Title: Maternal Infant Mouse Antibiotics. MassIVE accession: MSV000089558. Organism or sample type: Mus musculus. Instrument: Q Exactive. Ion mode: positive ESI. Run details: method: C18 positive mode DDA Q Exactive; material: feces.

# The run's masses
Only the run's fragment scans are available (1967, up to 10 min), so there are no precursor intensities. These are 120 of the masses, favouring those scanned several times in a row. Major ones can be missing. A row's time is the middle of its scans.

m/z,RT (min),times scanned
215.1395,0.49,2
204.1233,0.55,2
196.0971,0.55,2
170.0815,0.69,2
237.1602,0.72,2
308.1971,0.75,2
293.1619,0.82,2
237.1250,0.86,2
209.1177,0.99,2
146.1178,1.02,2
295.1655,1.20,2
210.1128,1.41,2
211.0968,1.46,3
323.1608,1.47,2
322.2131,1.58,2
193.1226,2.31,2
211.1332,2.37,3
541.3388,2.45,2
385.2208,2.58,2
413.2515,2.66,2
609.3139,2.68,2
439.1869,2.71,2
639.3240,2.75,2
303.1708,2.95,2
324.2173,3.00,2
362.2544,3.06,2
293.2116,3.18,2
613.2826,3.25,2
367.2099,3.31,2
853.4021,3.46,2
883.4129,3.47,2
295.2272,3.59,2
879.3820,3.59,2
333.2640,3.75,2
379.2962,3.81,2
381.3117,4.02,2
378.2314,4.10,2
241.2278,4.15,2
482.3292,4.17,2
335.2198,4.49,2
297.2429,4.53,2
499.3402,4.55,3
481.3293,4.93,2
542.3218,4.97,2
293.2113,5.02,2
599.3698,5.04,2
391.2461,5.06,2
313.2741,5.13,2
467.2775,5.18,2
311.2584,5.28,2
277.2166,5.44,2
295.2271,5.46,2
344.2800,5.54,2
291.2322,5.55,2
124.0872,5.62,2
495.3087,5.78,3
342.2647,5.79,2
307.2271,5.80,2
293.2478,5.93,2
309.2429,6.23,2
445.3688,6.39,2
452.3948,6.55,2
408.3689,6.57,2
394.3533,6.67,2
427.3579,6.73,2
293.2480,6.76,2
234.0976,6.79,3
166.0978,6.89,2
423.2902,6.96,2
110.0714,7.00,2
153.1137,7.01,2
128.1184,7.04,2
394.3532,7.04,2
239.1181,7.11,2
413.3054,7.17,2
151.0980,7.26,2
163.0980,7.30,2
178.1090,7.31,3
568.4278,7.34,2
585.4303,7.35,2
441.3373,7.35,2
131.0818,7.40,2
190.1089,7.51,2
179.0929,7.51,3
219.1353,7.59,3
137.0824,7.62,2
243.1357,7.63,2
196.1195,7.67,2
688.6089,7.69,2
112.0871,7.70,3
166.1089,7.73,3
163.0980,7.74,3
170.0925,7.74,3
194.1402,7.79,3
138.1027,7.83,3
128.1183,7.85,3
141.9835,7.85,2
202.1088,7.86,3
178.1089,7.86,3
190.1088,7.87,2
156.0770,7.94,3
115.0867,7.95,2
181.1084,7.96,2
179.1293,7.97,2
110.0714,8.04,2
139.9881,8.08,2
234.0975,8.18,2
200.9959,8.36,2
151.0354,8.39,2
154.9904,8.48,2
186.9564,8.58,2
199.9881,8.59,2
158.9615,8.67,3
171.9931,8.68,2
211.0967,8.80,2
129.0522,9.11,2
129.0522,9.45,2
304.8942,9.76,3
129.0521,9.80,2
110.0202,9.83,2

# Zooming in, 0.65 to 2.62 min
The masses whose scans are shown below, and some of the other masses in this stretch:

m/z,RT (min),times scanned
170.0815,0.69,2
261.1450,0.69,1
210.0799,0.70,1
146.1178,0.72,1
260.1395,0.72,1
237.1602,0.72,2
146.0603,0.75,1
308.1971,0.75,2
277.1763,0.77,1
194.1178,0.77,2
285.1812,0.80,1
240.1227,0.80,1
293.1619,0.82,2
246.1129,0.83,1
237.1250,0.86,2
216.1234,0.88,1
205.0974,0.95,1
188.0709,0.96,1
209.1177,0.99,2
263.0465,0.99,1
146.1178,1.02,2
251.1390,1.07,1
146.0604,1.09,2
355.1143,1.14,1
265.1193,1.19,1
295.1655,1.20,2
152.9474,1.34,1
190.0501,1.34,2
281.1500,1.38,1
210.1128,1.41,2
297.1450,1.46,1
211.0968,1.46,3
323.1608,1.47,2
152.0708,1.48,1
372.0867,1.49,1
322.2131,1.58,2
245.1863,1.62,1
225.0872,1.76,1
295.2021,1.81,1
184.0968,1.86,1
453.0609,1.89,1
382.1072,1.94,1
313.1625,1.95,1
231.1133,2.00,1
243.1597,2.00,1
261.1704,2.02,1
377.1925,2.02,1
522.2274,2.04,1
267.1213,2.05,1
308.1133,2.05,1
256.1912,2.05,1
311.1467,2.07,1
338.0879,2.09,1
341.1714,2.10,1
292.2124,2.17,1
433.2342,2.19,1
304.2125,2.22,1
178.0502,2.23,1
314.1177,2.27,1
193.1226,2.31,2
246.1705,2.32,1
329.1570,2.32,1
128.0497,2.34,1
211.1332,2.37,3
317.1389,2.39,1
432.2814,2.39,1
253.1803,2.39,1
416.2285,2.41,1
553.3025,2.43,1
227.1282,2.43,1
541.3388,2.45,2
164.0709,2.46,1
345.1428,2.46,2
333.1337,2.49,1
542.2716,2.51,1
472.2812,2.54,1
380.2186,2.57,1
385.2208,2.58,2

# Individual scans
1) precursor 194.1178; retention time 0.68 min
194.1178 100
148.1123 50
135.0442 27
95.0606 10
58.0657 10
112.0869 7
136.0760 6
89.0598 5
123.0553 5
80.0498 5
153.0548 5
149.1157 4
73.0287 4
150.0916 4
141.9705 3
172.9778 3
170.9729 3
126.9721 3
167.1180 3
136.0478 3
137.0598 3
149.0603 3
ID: Ion C11H16NO2+, likely [M+H]+ of C11H15NO2; structure open. Estimated probability 0.91.
Annotated peaks: m/z 194.1178 C11H16NO2+ precursor | m/z 150.0916 C9H12NO+ (loss of C2H4O) | m/z 149.0603 C9H9O2+ (loss of C2H7N) | m/z 148.1123 C10H14N+ (loss of CH2O2) | m/z 137.0598 C8H9O2+ (loss of C3H7N) | m/z 136.0760 C8H10NO+ (loss of C3H6O) | m/z 135.0442 C8H7O2+ (loss of C3H9N) | m/z 80.0498 C5H6N+ | m/z 73.0287 C3H5O2+ | m/z 58.0657 C3H8N+

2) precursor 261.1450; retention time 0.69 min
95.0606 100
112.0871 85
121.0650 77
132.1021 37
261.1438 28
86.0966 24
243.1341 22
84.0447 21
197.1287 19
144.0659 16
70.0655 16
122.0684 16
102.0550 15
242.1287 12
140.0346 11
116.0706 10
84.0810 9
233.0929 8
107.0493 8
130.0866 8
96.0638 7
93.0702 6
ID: Ion C11H21N2O5+, likely [M+H]+ of C11H20N2O5; structure open. Estimated probability 0.99. Likely class: Carboxylic acids and derivatives.
Structure candidates for C11H20N2O5 [M+H]+, most likely first: Glu-Leu, CC(C)CC(NC(=O)C(N)CCC(=O)O)C(=O)O 0.11 | none of these 0.89
Annotated peaks: m/z 261.1438 C11H21N2O5+ precursor | m/z 243.1341 C11H19N2O4+ (loss of H2O) | m/z 197.1287 C10H17N2O2+ (loss of CH2O2 + H2O) | m/z 144.0659 C6H10NO3+ | m/z 140.0346 C6H6NO3+ | m/z 132.1021 C6H14NO2+ | m/z 130.0866 C6H12NO2+ | m/z 121.0650 C8H9O+ | m/z 116.0706 C5H10NO2+ | m/z 107.0493 C7H7O+ | m/z 102.0550 C4H8NO2+ | m/z 95.0606 C5H7N2+ | m/z 93.0702 C7H9+ | m/z 86.0966 C5H12N+ | m/z 84.0810 C5H10N+ | m/z 84.0447 C4H6NO+ | m/z 70.0655 C4H8N+

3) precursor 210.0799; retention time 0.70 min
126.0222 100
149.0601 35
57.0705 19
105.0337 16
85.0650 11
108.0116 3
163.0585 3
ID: Ion C7H16NO4S+, likely [M+H]+ of C7H15NO4S; structure open. Estimated probability 0.97. Likely class: Fatty Acyls.
Annotated peaks: m/z 126.0222 C2H8NO3S+ (loss of C5H8O) | m/z 105.0337 C7H5O+ | m/z 85.0650 C5H9O+ | m/z 57.0705 C4H9+

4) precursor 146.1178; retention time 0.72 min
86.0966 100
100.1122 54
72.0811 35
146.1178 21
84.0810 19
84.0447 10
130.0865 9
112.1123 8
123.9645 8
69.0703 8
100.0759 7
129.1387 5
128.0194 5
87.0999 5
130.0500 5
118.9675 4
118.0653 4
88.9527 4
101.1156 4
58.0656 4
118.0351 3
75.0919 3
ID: Composition C7H16NO2+; not identified further. Estimated probability 1.00. Likely class: Carboxylic acids and derivatives.
Annotated peaks: m/z 146.1178 C7H16NO2+ precursor | m/z 130.0865 C6H12NO2+ (loss of CH4) | m/z 100.1122 C6H14N+ (loss of CH2O2) | m/z 100.0759 C5H10NO+ (loss of C2H6O) | m/z 86.0966 C5H12N+ (loss of C2H4O2) | m/z 84.0810 C5H10N+ (loss of C2H6O2) | m/z 84.0447 C4H6NO+ | m/z 72.0811 C4H10N+ (loss of C3H6O2) | m/z 69.0703 C5H9+ (loss of C2H7NO2)

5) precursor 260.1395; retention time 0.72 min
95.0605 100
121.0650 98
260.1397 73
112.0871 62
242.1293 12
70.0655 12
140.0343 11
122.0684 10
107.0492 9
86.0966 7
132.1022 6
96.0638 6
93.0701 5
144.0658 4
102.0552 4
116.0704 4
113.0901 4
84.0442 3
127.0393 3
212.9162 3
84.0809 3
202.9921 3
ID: Ion C14H18N3O2+, likely [M+H]+ of C14H17N3O2; structure open. Estimated probability 0.99.
Structure candidates for C14H17N3O2 [M+H]+, most likely first: O=C(CCc1ccccc1O)NCCc1cnc[nH]1 0.19 | none of these 0.81
Annotated peaks: m/z 260.1397 C14H18N3O2+ precursor | m/z 242.1293 C14H16N3O+ (loss of H2O) | m/z 132.1022 C6H14NO2+ | m/z 121.0650 C8H9O+ | m/z 112.0871 C5H10N3+ | m/z 107.0492 C7H7O+ | m/z 95.0605 C5H7N2+ | m/z 93.0701 C7H9+ | m/z 86.0966 C5H12N+ | m/z 70.0655 C4H8N+

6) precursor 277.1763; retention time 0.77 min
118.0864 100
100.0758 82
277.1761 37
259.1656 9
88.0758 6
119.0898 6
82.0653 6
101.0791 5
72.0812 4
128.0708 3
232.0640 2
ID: Ion C12H25N2O5+, likely [M+H]+ of C12H24N2O5; structure open. Estimated probability 1.00.
Annotated peaks: m/z 277.1761 C12H25N2O5+ precursor | m/z 259.1656 C12H23N2O4+ (loss of H2O) | m/z 118.0864 C5H12NO2+ | m/z 100.0758 C5H10NO+ | m/z 88.0758 C4H10NO+ | m/z 82.0653 C5H8N+ | m/z 72.0812 C4H10N+

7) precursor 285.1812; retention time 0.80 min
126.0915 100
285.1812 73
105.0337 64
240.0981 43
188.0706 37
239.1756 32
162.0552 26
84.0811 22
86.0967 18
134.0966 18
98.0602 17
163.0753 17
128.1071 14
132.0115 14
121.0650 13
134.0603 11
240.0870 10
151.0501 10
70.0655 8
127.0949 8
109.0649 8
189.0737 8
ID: Composition C14H25N2O4+; not identified further. Estimated probability 0.92.
Annotated peaks: m/z 285.1812 C14H25N2O4+ precursor | m/z 239.1756 C13H23N2O2+ (loss of CH2O2) | m/z 151.0501 C7H7N2O2+ | m/z 134.0966 C9H12N+ | m/z 134.0603 C8H8NO+ | m/z 128.1071 C7H14NO+ | m/z 126.0915 C7H12NO+ | m/z 121.0650 C8H9O+ | m/z 109.0649 C7H9O+ | m/z 105.0337 C7H5O+ | m/z 98.0602 C5H8NO+ | m/z 86.0967 C5H12N+ | m/z 84.0811 C5H10N+ | m/z 70.0655 C4H8N+

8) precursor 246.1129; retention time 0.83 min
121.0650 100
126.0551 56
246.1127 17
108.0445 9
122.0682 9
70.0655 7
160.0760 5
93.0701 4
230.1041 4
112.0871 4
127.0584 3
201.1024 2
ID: Best ion formula, uncertain: C14H16NO3+. Estimated probability 0.83.
Annotated peaks: m/z 246.1127 C14H16NO3+ precursor | m/z 160.0760 C10H10NO+ (loss of C4H6O2) | m/z 126.0551 C6H8NO2+ | m/z 121.0650 C8H9O+ | m/z 108.0445 C6H6NO+ | m/z 93.0701 C7H9+ | m/z 70.0655 C4H8N+

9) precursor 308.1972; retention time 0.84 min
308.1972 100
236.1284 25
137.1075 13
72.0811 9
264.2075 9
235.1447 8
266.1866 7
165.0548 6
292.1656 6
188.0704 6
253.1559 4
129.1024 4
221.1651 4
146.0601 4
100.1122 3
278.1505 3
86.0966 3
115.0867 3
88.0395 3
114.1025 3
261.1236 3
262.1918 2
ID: Best ion formula, uncertain: C16H26N3O3+. Estimated probability 0.55.
Annotated peaks: m/z 308.1972 C16H26N3O3+ precursor | m/z 292.1656 C15H22N3O3+ (loss of CH4) | m/z 278.1505 C14H20N3O3+ (loss of C2H6) | m/z 266.1866 C14H24N3O2+ (loss of C2H2O) | m/z 264.2075 C15H26N3O+ (loss of CO2) | m/z 262.1918 C15H24N3O+ (loss of CH2O2) | m/z 253.1559 C13H21N2O3+ (loss of C3H5N) | m/z 236.1284 C13H18NO3+ (loss of C3H8N2) | m/z 235.1447 C13H19N2O2+ (loss of C3H7NO) | m/z 221.1651 C13H21N2O+ (loss of C3H5NO2) | m/z 165.0548 C9H9O3+ | m/z 146.0601 C9H8NO+ | m/z 137.1075 C8H13N2+ | m/z 129.1024 C6H13N2O+ | m/z 115.0867 C5H11N2O+ | m/z 114.1025 C5H12N3+ | m/z 100.1122 C6H14N+ | m/z 88.0395 C3H6NO2+ | m/z 86.0966 C5H12N+ | m/z 72.0811 C4H10N+

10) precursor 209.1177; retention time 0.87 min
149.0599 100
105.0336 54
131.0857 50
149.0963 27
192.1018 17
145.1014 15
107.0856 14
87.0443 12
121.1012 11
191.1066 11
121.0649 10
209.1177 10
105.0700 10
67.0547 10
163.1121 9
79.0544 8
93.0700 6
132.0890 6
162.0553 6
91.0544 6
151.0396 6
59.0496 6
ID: Composition C12H17O3+; not identified further. Estimated probability 0.99.
Annotated peaks: m/z 209.1177 C12H17O3+ precursor | m/z 191.1066 C12H15O2+ (loss of H2O) | m/z 163.1121 C11H15O+ (loss of CH2O2) | m/z 151.0396 C8H7O3+ (loss of C4H10) | m/z 149.0963 C10H13O+ (loss of C2H4O2) | m/z 149.0599 C9H9O2+ (loss of C3H8O) | m/z 145.1014 C11H13+ (loss of CH2O2 + H2O) | m/z 131.0857 C10H11+ (loss of C2H6O3) | m/z 121.0649 C8H9O+ (loss of C4H8O2) | m/z 107.0856 C8H11+ | m/z 105.0700 C8H9+ | m/z 105.0336 C7H5O+ | m/z 93.0700 C7H9+ | m/z 91.0544 C7H7+ | m/z 87.0443 C4H7O2+ | m/z 79.0544 C6H7+ | m/z 67.0547 C5H7+ | m/z 59.0496 C3H7O+

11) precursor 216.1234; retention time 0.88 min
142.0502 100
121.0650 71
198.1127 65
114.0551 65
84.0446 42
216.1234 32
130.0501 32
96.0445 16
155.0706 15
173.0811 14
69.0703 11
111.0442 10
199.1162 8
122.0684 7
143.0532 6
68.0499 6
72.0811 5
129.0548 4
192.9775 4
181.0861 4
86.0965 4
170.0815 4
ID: Ion C10H18NO4+, likely [M+H]+ of C10H17NO4; structure open. Estimated probability 0.97.
Structure candidates for C10H17NO4 [M+H]+, most likely first: CC(C)(O)CCN1C(=O)CCC1C(=O)O 0.42 | none of these 0.58
Annotated peaks: m/z 216.1234 C10H18NO4+ precursor | m/z 198.1127 C10H16NO3+ (loss of H2O) | m/z 173.0811 C8H13O4+ (loss of C2H5N) | m/z 155.0706 C8H11O3+ (loss of C2H7NO) | m/z 142.0502 C6H8NO3+ (loss of C4H10O) | m/z 130.0501 C5H8NO3+ (loss of C5H10O) | m/z 129.0548 C6H9O3+ (loss of C4H9NO) | m/z 121.0650 C8H9O+ | m/z 114.0551 C5H8NO2+ | m/z 111.0442 C6H7O2+ | m/z 96.0445 C5H6NO+ | m/z 84.0446 C4H6NO+ | m/z 72.0811 C4H10N+ | m/z 69.0703 C5H9+ | m/z 68.0499 C4H6N+

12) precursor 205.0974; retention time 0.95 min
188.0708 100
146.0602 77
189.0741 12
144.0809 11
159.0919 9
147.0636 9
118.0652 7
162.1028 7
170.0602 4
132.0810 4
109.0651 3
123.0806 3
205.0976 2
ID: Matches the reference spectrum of Tryptophan. Formula C11H12N2O2, ion [M+H]+, structure NC(Cc1c[nH]c2ccccc12)C(=O)O. The isomer O=C(O)CNCc1c[nH]c2ccccc12 fits about as well. Class: Organoheterocyclic compounds > Indoles and derivatives.
Annotated peaks: m/z 205.0976 C11H13N2O2+ precursor | m/z 188.0708 C11H10NO2+ (loss of NH3) | m/z 170.0602 C11H8NO+ (loss of H2O + NH3) | m/z 159.0919 C10H11N2+ (loss of CH2O2) | m/z 146.0602 C9H8NO+ (loss of C2H5NO) | m/z 144.0809 C10H10N+ (loss of CH3NO2) | m/z 132.0810 C9H10N+ (loss of C2H3NO2) | m/z 118.0652 C8H8N+ (loss of C3H5NO2)

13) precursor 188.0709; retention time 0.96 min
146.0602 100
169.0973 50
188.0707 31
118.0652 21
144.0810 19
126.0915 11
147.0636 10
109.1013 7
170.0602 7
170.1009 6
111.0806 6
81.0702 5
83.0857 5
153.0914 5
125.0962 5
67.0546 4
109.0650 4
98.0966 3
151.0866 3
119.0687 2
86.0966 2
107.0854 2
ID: Elutes with scan 12, and together they fit one molecule, C11H12N2O2, as [M+H]+ there and [M+H-NH3]+ here. That would make the ion C11H10NO2+.
Annotated peaks: m/z 188.0707 C11H10NO2+ precursor | m/z 170.0602 C11H8NO+ (loss of H2O) | m/z 146.0602 C9H8NO+ (loss of C2H2O) | m/z 144.0810 C10H10N+ (loss of CO2) | m/z 118.0652 C8H8N+ (loss of C3H2O2) | m/z 67.0546 C5H7+

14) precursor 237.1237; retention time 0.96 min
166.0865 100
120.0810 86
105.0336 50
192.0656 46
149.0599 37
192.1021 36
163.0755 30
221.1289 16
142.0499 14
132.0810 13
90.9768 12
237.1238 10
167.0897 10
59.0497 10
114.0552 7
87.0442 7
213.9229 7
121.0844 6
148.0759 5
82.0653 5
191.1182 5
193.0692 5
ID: Ion C12H17N2O3+, likely [M+H]+ of C12H16N2O3; structure open. Estimated probability 0.74. Likely class: Carboxylic acids and derivatives.
Structure candidates for C12H16N2O3 [M+H]+, most likely first: Ala-phe, CC(N)C(=O)NC(Cc1ccccc1)C(=O)O 0.10 | none of these 0.90
Annotated peaks: m/z 237.1238 C12H17N2O3+ precursor | m/z 192.1021 C11H14NO2+ (loss of CH3NO) | m/z 192.0656 C10H10NO3+ (loss of C2H7N) | m/z 191.1182 C11H15N2O+ (loss of CH2O2) | m/z 166.0865 C9H12NO2+ (loss of C3H5NO) | m/z 163.0755 C10H11O2+ (loss of C2H6N2O) | m/z 149.0599 C9H9O2+ (loss of C3H8N2O) | m/z 148.0759 C9H10NO+ (loss of C3H7NO2) | m/z 142.0499 C6H8NO3+ (loss of C6H9N) | m/z 132.0810 C9H10N+ | m/z 120.0810 C8H10N+ | m/z 114.0552 C5H8NO2+ | m/z 105.0336 C7H5O+ | m/z 87.0442 C4H7O2+ | m/z 82.0653 C5H8N+ | m/z 59.0497 C3H7O+

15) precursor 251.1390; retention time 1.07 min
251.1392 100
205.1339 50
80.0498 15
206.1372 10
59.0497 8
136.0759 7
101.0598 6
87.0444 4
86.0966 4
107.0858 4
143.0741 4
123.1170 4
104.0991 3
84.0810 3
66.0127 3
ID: Best ion formula, uncertain: C13H19N2O3+. Estimated probability 0.83.
Annotated peaks: m/z 251.1392 C13H19N2O3+ precursor | m/z 205.1339 C12H17N2O+ (loss of CH2O2) | m/z 136.0759 C8H10NO+ | m/z 123.1170 C9H15+ | m/z 107.0858 C8H11+ | m/z 101.0598 C5H9O2+ | m/z 87.0444 C4H7O2+ | m/z 86.0966 C5H12N+ | m/z 84.0810 C5H10N+ | m/z 80.0498 C5H6N+ | m/z 59.0497 C3H7O+

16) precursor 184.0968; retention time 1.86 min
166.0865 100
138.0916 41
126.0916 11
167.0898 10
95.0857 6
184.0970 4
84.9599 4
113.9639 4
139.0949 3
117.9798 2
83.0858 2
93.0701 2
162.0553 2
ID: Ion C9H14NO3+, likely [M+H]+ of C9H13NO3; structure open. Estimated probability 0.93.
Annotated peaks: m/z 184.0970 C9H14NO3+ precursor | m/z 166.0865 C9H12NO2+ (loss of H2O) | m/z 138.0916 C8H12NO+ (loss of CH2O2) | m/z 126.0916 C7H12NO+ (loss of C2H2O2) | m/z 95.0857 C7H11+ (loss of C2H3NO3)

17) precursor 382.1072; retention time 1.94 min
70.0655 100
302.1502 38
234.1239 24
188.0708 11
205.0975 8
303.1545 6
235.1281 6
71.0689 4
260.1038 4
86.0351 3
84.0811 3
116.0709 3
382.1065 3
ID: Ion C16H20N3O6S+, likely [M+H]+ of C16H19N3O6S; structure open. Estimated probability 0.72. Likely class: Carboxylic acids and derivatives.
Structure candidates for C16H19N3O6S [M+H]+, most likely first: O=C(O)C(Cc1cn(S(=O)(=O)O)c2ccccc12)NC(=O)C1CCCN1 (in silico) 0.13 | none of these 0.87
Annotated peaks: m/z 382.1065 C16H20N3O6S+ precursor | m/z 302.1502 C16H20N3O3+ (loss of SO3) | m/z 234.1239 C12H16N3O2+ | m/z 205.0975 C11H13N2O2+ | m/z 188.0708 C11H10NO2+ | m/z 70.0655 C4H8N+

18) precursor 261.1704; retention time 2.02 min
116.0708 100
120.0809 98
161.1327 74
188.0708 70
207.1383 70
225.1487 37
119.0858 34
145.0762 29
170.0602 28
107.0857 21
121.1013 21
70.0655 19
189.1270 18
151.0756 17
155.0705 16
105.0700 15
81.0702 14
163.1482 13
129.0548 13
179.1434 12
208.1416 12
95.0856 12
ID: Mass differences fit 2 H2O to 225.1487, 3 H2O to 207.1383. Small ions: 145.0762 C9H9N2+, 129.0548 C6H9O3+, 120.0809 C8H10N+, 95.0856 C7H11+, 81.0702 C6H9+, 70.0655 C4H8N+.

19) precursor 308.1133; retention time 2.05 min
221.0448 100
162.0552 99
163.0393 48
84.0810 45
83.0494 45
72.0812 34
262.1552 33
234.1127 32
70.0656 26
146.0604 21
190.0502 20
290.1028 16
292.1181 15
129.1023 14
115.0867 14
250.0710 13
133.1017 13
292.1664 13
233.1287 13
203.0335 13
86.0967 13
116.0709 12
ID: Ion C15H18NO6+, likely [M+H]+ of C15H17NO6; structure open. Estimated probability 0.89.
Annotated peaks: m/z 290.1028 C15H16NO5+ (loss of H2O) | m/z 250.0710 C12H12NO5+ (loss of C3H6O) | m/z 234.1127 C13H16NO3+ (loss of C2H2O3) | m/z 221.0448 C11H9O5+ (loss of C4H9NO) | m/z 203.0335 C11H7O4+ | m/z 190.0502 C10H8NO3+ | m/z 163.0393 C9H7O3+ | m/z 162.0552 C9H8NO2+ | m/z 146.0604 C9H8NO+ | m/z 133.1017 C10H13+ | m/z 116.0709 C5H10NO2+ | m/z 86.0967 C5H12N+ | m/z 84.0810 C5H10N+ | m/z 83.0494 C5H7O+ | m/z 72.0812 C4H10N+ | m/z 70.0656 C4H8N+

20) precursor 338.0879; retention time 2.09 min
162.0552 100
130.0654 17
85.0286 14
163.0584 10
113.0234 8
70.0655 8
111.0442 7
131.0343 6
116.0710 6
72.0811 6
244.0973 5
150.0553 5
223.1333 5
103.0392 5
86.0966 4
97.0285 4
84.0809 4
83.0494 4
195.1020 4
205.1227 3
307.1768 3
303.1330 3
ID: Best ion formula, uncertain: C15H16NO8+. Estimated probability 0.57.
Annotated peaks: m/z 162.0552 C9H8NO2+ | m/z 150.0553 C8H8NO2+ | m/z 131.0343 C5H7O4+ | m/z 130.0654 C9H8N+ | m/z 116.0710 C5H10NO2+ | m/z 113.0234 C5H5O3+ | m/z 111.0442 C6H7O2+ | m/z 103.0392 C4H7O3+ | m/z 97.0285 C5H5O2+ | m/z 85.0286 C4H5O2+ | m/z 84.0809 C5H10N+ | m/z 72.0811 C4H10N+ | m/z 70.0655 C4H8N+

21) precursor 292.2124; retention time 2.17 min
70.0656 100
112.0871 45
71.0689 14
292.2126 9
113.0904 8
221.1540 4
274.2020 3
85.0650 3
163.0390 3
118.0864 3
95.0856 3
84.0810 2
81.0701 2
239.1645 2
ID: Best ion formula, uncertain: C14H30NO5+. Estimated probability 0.51.
Annotated peaks: m/z 292.2126 C14H30NO5+ precursor | m/z 70.0656 C4H8N+

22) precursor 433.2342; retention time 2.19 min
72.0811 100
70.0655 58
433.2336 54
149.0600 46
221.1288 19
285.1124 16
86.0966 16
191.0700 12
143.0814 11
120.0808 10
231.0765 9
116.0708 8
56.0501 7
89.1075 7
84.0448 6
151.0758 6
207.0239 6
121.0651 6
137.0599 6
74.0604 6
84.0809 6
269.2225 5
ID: Composition C23H33N2O6+; not identified further. Estimated probability 0.99.
Annotated peaks: m/z 433.2336 C23H33N2O6+ precursor | m/z 285.1124 C17H17O4+ | m/z 269.2225 C15H29N2O2+ | m/z 231.0765 C12H11N2O3+ | m/z 221.1288 C12H17N2O2+ | m/z 191.0700 C11H11O3+ | m/z 151.0758 C9H11O2+ | m/z 149.0600 C9H9O2+ | m/z 143.0814 C6H11N2O2+ | m/z 137.0599 C8H9O2+ | m/z 121.0651 C8H9O+ | m/z 120.0808 C8H10N+ | m/z 116.0708 C5H10NO2+ | m/z 89.1075 C4H13N2+ | m/z 86.0966 C5H12N+ | m/z 84.0809 C5H10N+ | m/z 84.0448 C4H6NO+ | m/z 74.0604 C3H8NO+ | m/z 72.0811 C4H10N+ | m/z 70.0655 C4H8N+ | m/z 56.0501 C3H6N+

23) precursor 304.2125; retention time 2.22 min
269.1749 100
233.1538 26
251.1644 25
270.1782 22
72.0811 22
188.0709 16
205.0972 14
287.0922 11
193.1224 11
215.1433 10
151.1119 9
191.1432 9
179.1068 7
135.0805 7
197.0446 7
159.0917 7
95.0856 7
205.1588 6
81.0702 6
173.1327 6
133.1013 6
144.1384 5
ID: Composition C15H30NO5+; not identified further. Estimated probability 1.00.
Annotated peaks: m/z 269.1749 C15H25O4+ (loss of H2O + NH3) | m/z 251.1644 C15H23O3+ (loss of 2 H2O + NH3) | m/z 233.1538 C15H21O2+ | m/z 215.1433 C15H19O+ | m/z 205.1588 C14H21O+ | m/z 193.1224 C12H17O2+ | m/z 191.1432 C13H19O+ | m/z 173.1327 C13H17+ | m/z 151.1119 C10H15O+ | m/z 135.0805 C9H11O+ | m/z 133.1013 C10H13+ | m/z 95.0856 C7H11+ | m/z 81.0702 C6H9+

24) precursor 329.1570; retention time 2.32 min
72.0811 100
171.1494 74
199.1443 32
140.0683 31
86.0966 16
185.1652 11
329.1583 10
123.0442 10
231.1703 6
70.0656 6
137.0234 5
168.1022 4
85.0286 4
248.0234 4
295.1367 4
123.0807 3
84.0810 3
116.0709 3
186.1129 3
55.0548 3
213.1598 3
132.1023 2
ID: Best ion formula, uncertain: C12H21N6O5+. The call may need more than this one scan. Estimated probability 0.73.
Annotated peaks: m/z 329.1583 C12H21N6O5+ precursor | m/z 199.1443 C10H19N2O2+ | m/z 185.1652 C10H21N2O+ | m/z 171.1494 C9H19N2O+ | m/z 168.1022 C9H14NO2+ | m/z 137.0234 C7H5O3+ | m/z 123.0442 C7H7O2+ | m/z 86.0966 C5H12N+ | m/z 72.0811 C4H10N+ | m/z 70.0656 C4H8N+

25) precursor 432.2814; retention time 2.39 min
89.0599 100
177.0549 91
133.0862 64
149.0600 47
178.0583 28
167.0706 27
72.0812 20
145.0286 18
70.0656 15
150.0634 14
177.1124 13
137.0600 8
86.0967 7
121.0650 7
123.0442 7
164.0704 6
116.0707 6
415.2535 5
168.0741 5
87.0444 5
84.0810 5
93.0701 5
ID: Composition C18H42NO10+; not identified further. Estimated probability 0.92.
Annotated peaks: m/z 415.2535 C18H39O10+ (loss of NH3) | m/z 177.1124 C8H17O4+ | m/z 177.0549 C10H9O3+ | m/z 167.0706 C9H11O3+ | m/z 164.0704 C9H10NO2+ | m/z 149.0600 C9H9O2+ | m/z 145.0286 C9H5O2+ | m/z 137.0600 C8H9O2+ | m/z 133.0862 C6H13O3+ | m/z 123.0442 C7H7O2+ | m/z 121.0650 C8H9O+ | m/z 93.0701 C7H9+ | m/z 89.0599 C4H9O2+ | m/z 87.0444 C4H7O2+

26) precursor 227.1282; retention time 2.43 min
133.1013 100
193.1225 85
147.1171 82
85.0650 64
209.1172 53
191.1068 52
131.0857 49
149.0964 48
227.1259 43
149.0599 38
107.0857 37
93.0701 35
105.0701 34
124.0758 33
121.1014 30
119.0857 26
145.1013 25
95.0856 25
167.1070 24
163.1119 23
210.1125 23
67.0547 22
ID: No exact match. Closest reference: Methyl jasmonate, CCC=CCC1C(=O)CCC1CC(=O)OC ([M+H]+ 225.1485), shifted by +1.9793 (+O -CH2). So [M+H]+ of C12H18O4. Treat the relationship as a lead only.
Annotated peaks: m/z 227.1259 C12H19O4+ precursor | m/z 209.1172 C12H17O3+ (loss of H2O) | m/z 191.1068 C12H15O2+ (loss of 2 H2O) | m/z 167.1070 C10H15O2+ (loss of C2H4O2) | m/z 163.1119 C11H15O+ (loss of CH2O2 + H2O) | m/z 149.0964 C10H13O+ (loss of C2H6O3) | m/z 147.1171 C11H15+ (loss of CH4O4) | m/z 133.1013 C10H13+ (loss of C2H6O4) | m/z 131.0857 C10H11+ | m/z 119.0857 C9H11+ | m/z 107.0857 C8H11+ | m/z 105.0701 C8H9+ | m/z 95.0856 C7H11+ | m/z 93.0701 C7H9+ | m/z 85.0650 C5H9O+ | m/z 67.0547 C5H7+

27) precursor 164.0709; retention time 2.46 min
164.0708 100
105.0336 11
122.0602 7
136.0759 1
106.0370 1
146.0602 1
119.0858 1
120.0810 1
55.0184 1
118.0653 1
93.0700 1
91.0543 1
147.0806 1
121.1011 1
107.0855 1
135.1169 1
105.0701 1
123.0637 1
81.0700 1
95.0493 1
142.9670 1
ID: Composition C9H10NO2+; not identified further. Estimated probability 1.00.
Annotated peaks: m/z 164.0708 C9H10NO2+ precursor | m/z 146.0602 C9H8NO+ (loss of H2O) | m/z 136.0759 C8H10NO+ (loss of CO) | m/z 122.0602 C7H8NO+ (loss of C2H2O) | m/z 120.0810 C8H10N+ (loss of CO2) | m/z 118.0653 C8H8N+ (loss of CH2O2) | m/z 105.0701 C8H9+ (loss of CHNO2) | m/z 105.0336 C7H5O+ (loss of C2H5NO) | m/z 95.0493 C6H7O+ (loss of C3H3NO) | m/z 93.0700 C7H9+ (loss of C2HNO2) | m/z 91.0543 C7H7+ (loss of C2H3NO2) | m/z 81.0700 C6H9+ (loss of C3HNO2) | m/z 55.0184 C3H3O+

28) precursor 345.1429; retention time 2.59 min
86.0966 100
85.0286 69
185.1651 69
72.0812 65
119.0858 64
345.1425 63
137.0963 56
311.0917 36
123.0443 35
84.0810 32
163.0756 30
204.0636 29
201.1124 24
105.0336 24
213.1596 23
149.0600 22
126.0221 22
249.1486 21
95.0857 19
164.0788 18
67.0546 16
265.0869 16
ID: Best ion formula, uncertain: C16H22N2NaO5+. This ion alone may not settle the call. Estimated probability 0.67.
Annotated peaks: m/z 345.1425 C16H22N2NaO5+ precursor | m/z 249.1486 C15H21O3+ (loss of CHN2NaO2) | m/z 204.0636 C9H11NNaO3+ | m/z 201.1124 C10H17O4+ | m/z 163.0756 C10H11O2+ | m/z 149.0600 C9H9O2+ | m/z 137.0963 C9H13O+ | m/z 123.0443 C7H7O2+ | m/z 119.0858 C9H11+ | m/z 105.0336 C7H5O+ | m/z 95.0857 C7H11+ | m/z 86.0966 C5H12N+ | m/z 85.0286 C4H5O2+ | m/z 84.0810 C5H10N+ | m/z 72.0812 C4H10N+ | m/z 67.0546 C5H7+

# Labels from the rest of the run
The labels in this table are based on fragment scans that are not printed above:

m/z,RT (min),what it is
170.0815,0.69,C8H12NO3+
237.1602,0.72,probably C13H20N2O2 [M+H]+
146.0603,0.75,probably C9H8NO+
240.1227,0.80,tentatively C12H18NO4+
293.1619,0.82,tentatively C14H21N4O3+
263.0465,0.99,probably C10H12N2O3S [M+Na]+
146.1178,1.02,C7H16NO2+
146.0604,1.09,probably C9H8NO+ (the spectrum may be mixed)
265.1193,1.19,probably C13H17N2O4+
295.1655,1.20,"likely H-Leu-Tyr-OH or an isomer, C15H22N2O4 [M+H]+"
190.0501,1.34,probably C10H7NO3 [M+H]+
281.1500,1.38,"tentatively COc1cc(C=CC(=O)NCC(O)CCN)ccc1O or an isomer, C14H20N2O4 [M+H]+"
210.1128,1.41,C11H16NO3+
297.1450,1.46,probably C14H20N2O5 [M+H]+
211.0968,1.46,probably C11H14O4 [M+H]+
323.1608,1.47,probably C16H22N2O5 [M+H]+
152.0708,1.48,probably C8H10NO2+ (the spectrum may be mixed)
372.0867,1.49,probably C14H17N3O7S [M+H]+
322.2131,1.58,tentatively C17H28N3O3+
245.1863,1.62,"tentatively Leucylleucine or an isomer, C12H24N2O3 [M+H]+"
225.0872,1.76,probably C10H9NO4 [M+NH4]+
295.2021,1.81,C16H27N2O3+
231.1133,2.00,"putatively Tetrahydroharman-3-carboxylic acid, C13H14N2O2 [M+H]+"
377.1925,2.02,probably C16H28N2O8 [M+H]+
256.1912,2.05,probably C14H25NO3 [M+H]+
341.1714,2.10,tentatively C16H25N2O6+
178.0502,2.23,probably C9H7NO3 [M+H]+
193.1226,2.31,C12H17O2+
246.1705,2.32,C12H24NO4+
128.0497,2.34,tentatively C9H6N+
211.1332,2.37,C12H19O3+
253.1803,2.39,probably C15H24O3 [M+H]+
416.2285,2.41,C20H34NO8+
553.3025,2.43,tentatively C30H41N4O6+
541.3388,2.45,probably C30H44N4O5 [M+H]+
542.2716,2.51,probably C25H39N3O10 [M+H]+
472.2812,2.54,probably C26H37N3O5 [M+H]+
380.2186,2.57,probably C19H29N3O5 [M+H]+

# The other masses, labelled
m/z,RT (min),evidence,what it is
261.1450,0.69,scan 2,probably C11H20N2O5 [M+H]+
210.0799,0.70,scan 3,probably C7H15NO4S [M+H]+
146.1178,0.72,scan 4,C7H16NO2+
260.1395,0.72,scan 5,probably C14H17N3O2 [M+H]+
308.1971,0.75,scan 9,tentatively C16H26N3O3+
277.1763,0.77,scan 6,probably C12H24N2O5 [M+H]+
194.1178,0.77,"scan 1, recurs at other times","probably C11H15NO2 [M+H]+ (perhaps background, or a peak's tail)"
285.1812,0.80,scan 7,C14H25N2O4+
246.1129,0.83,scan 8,tentatively C14H16NO3+
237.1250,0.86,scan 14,probably C12H16N2O3 [M+H]+
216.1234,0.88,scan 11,probably C10H17NO4 [M+H]+
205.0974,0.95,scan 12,"putatively Tryptophan or an isomer, C11H12N2O2 [M+H]+"
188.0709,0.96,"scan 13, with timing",probably [M+H-NH3]+ of the molecule that gives 205.0974 (putatively Tryptophan or an isomer)
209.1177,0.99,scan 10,C12H17O3+
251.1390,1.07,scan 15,tentatively C13H19N2O3+
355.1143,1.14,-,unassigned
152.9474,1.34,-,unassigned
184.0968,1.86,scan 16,probably C9H13NO3 [M+H]+
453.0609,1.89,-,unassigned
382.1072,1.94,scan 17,probably C16H19N3O6S [M+H]+
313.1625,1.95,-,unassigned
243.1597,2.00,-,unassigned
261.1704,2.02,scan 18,unassigned
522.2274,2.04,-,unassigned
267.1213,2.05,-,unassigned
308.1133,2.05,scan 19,probably C15H17NO6 [M+H]+
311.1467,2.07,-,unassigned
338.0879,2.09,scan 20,tentatively C15H16NO8+
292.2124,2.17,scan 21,tentatively C14H30NO5+
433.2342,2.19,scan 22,C23H33N2O6+
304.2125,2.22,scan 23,C15H30NO5+
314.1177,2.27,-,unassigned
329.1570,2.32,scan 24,tentatively C12H21N6O5+
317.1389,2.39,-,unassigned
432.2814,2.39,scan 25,C18H42NO10+
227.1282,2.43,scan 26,probably C12H18O4 [M+H]+
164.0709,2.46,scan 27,C9H10NO2+
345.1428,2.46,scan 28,tentatively C16H22N2NaO5+
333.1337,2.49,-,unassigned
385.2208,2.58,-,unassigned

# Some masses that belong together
- At 0.95 min, 2 masses probably come from one molecule, putatively Tryptophan or an isomer (C11H12N2O2): 205.0974 [M+H]+ and 188.0709 [M+H-NH3]+.